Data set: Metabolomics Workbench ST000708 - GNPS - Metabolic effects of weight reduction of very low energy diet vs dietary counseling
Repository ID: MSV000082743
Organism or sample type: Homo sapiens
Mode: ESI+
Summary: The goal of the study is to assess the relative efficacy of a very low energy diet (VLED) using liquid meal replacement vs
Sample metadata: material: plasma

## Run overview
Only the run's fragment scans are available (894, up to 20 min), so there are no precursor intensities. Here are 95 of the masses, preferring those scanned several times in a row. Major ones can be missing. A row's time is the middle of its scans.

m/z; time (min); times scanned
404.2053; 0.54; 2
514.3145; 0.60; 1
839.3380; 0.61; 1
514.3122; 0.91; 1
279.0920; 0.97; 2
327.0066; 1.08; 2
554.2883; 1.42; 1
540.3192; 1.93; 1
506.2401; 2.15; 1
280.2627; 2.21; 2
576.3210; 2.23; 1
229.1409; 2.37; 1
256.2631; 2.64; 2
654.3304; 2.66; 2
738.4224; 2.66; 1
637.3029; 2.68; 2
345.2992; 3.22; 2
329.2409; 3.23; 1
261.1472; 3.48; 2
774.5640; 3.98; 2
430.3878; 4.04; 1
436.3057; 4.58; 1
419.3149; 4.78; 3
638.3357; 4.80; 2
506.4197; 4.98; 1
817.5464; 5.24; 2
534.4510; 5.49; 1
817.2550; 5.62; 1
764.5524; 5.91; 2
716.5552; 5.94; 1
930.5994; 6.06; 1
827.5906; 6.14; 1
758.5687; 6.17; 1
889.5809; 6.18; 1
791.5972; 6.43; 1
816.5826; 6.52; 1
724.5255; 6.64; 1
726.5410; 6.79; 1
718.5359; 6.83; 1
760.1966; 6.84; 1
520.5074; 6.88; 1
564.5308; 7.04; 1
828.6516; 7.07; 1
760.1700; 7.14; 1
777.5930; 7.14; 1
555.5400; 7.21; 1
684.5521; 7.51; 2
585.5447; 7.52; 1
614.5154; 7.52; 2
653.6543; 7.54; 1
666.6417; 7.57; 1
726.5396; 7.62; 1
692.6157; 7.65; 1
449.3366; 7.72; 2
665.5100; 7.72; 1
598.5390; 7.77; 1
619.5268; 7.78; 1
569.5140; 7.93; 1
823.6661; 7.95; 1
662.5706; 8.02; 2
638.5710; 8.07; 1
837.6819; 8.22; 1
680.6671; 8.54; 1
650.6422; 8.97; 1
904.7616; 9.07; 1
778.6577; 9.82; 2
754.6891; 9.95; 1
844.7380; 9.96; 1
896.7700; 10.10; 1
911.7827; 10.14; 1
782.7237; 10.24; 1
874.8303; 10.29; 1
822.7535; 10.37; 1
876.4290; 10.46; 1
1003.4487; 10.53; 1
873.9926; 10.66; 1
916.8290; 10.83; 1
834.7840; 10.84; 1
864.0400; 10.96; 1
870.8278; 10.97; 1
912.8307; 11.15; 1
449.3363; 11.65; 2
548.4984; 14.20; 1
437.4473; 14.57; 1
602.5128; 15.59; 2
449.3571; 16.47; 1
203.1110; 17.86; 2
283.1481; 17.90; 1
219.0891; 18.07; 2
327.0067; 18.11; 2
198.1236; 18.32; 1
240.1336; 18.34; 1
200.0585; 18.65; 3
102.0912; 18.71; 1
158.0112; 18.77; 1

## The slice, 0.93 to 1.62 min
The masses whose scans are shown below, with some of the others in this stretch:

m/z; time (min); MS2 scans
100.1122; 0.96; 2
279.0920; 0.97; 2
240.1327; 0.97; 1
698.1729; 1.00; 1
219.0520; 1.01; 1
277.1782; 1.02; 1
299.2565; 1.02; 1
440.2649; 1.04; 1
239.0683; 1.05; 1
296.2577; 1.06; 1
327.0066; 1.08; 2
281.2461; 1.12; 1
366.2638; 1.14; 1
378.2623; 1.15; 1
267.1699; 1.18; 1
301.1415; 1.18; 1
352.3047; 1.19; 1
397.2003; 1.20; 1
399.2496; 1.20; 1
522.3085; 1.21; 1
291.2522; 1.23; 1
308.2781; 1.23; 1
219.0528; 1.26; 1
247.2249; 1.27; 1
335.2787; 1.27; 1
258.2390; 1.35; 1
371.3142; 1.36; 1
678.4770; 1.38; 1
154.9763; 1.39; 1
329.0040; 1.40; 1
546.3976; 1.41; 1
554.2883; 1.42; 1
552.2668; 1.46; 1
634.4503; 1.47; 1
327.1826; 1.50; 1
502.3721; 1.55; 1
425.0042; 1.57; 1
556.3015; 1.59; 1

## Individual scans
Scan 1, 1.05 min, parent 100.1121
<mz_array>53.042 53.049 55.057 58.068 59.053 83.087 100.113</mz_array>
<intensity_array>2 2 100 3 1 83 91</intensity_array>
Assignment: The ion is C6H14N+.

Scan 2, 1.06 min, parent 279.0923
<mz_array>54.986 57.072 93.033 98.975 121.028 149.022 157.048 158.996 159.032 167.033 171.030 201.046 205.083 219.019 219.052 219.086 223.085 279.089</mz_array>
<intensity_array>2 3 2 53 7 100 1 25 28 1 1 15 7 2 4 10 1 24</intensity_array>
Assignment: The ion is C18H16OP+. Some main peaks are unassigned, so the spectrum may be mixed.

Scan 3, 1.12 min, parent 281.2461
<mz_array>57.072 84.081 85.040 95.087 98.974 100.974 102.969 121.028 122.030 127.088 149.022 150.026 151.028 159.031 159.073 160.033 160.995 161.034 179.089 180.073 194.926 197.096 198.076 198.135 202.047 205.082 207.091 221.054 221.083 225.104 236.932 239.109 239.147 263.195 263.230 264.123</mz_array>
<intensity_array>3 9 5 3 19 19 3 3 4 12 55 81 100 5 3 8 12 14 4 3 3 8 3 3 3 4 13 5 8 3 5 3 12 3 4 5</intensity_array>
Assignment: Ion formula probably C18H33O2+. A better scan would help confirm this. Some main peaks are unassigned, so the spectrum may be mixed.

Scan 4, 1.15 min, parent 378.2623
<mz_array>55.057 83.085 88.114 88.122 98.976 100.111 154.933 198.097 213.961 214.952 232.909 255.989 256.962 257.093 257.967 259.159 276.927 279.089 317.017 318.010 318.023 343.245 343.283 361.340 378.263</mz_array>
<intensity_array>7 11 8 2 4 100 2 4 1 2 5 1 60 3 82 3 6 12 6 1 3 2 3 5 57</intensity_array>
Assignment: C22H36NO4+; most likely C22H35NO4 as [M+H]+. No structure assigned.

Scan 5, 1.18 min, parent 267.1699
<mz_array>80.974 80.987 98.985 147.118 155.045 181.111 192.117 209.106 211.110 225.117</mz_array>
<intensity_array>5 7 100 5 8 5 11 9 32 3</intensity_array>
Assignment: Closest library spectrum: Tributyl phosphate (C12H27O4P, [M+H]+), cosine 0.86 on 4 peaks; too weak to name it. Candidate ion formulas, none certain: C12H28O4P+ 0.21.

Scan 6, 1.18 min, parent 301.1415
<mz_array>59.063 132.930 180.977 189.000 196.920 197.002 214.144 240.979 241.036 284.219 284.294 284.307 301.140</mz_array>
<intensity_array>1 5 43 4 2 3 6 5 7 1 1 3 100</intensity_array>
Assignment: The ion is C16H22NaO4+. Another ion of the same compound would help confirm this.

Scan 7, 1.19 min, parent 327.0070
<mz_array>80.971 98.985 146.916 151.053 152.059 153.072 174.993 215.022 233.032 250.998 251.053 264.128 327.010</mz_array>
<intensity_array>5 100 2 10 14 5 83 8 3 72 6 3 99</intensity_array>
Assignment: C9H19Cl3O4P+; most likely C9H18Cl3O4P as [M+H]+. No structure assigned.

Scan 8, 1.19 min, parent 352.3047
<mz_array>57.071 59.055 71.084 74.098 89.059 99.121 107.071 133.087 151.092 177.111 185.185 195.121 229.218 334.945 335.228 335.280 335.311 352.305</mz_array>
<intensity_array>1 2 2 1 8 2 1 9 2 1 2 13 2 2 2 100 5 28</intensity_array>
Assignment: Ion formula probably C18H42NO5+. The call may need more than this one scan. Estimated probability 0.61.
Candidates for C18H38O5 [M+NH4]+, with the chance of each: 2-[2-[2-(2-decoxyethoxy)ethoxy]ethoxy]ethanol, CCCCCCCCCCOCCOCCOCCOCCO 17% | 2-[2-[2-(2-decan-2-yloxyethoxy)ethoxy]ethoxy]ethanol, CCCCCCCCC(C)OCCOCCOCCOCCO 10% | none of these 73%
Peaks: 335.280 C18H39O5+ (NH3 lost) | 352.305 precursor

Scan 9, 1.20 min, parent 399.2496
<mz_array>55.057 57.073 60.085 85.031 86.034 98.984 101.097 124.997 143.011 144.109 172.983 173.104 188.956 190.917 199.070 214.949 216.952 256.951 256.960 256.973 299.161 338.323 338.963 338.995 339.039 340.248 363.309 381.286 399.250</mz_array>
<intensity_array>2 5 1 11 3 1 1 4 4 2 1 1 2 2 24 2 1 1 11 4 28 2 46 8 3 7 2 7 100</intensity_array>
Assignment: The ion is C18H40O7P+. A better scan would help confirm this.

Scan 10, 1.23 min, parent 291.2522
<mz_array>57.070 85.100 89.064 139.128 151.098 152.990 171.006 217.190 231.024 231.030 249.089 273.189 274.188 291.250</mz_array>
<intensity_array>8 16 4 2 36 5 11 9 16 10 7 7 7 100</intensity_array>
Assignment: C16H35O4+; most likely C16H34O4 as [M+H]+. No structure assigned.

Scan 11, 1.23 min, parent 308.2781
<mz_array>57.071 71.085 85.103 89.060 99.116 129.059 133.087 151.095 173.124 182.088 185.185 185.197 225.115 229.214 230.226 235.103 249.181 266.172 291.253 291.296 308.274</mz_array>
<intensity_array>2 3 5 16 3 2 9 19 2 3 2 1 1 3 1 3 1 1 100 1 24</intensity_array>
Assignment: Elutes with scan 10, and the two masses fit one molecule, C16H34O4, as [M+H]+ there and [M+NH4]+ here. From this scan alone: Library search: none. No formula scored well. Low-mass fragments fit 89.060 C4H9O2+.

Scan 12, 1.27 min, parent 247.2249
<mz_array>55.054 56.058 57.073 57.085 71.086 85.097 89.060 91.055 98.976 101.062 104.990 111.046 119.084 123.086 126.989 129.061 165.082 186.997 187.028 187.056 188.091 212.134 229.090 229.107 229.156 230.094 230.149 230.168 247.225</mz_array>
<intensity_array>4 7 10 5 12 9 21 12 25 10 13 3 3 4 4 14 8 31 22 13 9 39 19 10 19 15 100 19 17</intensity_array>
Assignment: Ion formula probably C14H31O3+. A better scan would help confirm this. Some main peaks are unassigned, so the spectrum may be mixed.

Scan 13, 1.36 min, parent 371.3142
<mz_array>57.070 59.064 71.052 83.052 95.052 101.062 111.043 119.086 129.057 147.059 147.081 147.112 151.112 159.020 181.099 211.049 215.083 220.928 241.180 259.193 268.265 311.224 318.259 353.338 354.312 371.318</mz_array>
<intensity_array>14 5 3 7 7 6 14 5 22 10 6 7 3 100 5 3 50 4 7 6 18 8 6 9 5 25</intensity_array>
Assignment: The ion is C22H43O4+. A better scan would help confirm this.

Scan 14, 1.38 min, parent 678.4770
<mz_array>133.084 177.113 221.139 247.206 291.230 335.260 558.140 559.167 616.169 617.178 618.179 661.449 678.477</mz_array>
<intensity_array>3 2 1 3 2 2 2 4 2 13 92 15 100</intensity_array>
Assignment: Ion formula probably C35H68NO11+.

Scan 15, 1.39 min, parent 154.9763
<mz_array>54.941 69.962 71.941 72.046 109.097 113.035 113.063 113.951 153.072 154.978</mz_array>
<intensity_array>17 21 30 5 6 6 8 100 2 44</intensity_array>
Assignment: Likely inorganic or metal-containing ion. Estimated probability 0.80.

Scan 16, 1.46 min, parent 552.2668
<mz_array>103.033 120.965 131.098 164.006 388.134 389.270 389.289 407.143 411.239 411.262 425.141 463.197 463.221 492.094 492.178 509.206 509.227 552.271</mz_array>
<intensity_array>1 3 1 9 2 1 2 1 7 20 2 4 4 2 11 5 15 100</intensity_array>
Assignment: Ion formula probably C26H44NNaO8P+.
Peaks: 164.006 C6H5NaO4+• | 389.270 C24H37O4+ | 509.227 C24H39NaO8P+ (C2H5N lost) | 552.271 precursor

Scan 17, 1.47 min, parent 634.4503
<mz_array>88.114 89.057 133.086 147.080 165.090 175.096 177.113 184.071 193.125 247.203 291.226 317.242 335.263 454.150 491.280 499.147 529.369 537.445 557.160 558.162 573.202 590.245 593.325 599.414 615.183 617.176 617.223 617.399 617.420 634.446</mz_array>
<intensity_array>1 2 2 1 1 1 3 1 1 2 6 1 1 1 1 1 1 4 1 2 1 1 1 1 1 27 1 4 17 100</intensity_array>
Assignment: The ion is C33H64NO10+.

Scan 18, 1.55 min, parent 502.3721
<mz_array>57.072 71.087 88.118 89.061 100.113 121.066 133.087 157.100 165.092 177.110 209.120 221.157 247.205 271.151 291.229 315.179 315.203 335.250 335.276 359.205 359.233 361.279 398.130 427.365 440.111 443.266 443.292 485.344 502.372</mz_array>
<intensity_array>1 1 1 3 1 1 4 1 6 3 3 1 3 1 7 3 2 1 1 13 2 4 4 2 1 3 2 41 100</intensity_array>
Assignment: C27H52NO7+; most likely C27H48O7 as [M+NH4]+. No structure assigned. Estimated probability 0.88.
Candidates for C27H48O7 [M+NH4]+, with the chance of each: CCCCCCC(C)(C)c1ccc(OCCOCCOCCOCCOCCOCCO)cc1 13% | CCCCCCCCCc1ccc(OCCOCCOCCOCCOCCOCCO)cc1 12% | none of these 75%
Peaks: 247.205 C17H27O+ | 315.179 C16H27O6+ | 359.205 C18H31O7+ | 485.344 C27H49O7+ (NH3 lost) | 502.372 precursor

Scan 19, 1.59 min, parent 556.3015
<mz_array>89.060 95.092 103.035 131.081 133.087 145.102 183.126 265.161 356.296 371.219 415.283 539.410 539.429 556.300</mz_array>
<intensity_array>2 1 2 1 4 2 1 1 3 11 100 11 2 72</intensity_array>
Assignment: Ion formula probably C28H47NO8P+. Estimated probability 0.75.
Peaks: 415.283 C26H39O4+ | 556.300 precursor

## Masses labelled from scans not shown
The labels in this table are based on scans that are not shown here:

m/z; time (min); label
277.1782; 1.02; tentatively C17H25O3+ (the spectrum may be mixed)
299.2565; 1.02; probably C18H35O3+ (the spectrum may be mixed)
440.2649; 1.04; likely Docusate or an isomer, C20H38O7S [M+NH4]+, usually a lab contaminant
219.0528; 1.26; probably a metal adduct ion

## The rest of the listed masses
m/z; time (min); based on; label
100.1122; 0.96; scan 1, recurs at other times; probably C6H14N+ (perhaps background, or a peak's tail)
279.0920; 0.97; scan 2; probably C18H16OP+ (the spectrum may be mixed)
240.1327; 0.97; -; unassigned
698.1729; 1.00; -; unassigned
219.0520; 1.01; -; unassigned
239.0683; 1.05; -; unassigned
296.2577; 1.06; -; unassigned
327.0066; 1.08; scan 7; probably C9H18Cl3O4P [M+H]+
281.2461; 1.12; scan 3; tentatively C18H33O2+ (the spectrum may be mixed)
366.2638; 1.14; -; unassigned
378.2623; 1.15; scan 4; probably C22H35NO4 [M+H]+
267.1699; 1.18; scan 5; unassigned
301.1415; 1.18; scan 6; probably C16H22NaO4+
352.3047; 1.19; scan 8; tentatively C18H42NO5+
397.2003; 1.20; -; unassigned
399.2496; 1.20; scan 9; probably C18H40O7P+
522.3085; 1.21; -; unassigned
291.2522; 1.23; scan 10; probably C16H34O4 [M+H]+
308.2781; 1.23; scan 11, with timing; probably [M+NH4]+ of the molecule that gives 291.2522 (C16H34O4)
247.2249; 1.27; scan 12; tentatively C14H31O3+ (the spectrum may be mixed)
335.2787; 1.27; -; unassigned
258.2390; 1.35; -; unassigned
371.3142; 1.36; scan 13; probably C22H43O4+
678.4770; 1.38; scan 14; tentatively C35H68NO11+
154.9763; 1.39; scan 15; probably an inorganic or metal-containing ion
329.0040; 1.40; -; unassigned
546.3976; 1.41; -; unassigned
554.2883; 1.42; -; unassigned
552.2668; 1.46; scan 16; tentatively C26H44NNaO8P+
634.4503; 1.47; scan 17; probably C33H64NO10+
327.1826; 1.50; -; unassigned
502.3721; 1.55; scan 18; probably C27H48O7 [M+NH4]+
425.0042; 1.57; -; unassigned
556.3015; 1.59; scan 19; tentatively C28H47NO8P+

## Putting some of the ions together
- At 1.23 min, 2 masses probably come from one molecule, C16H34O4: 291.2522 [M+H]+ and 308.2781 [M+NH4]+.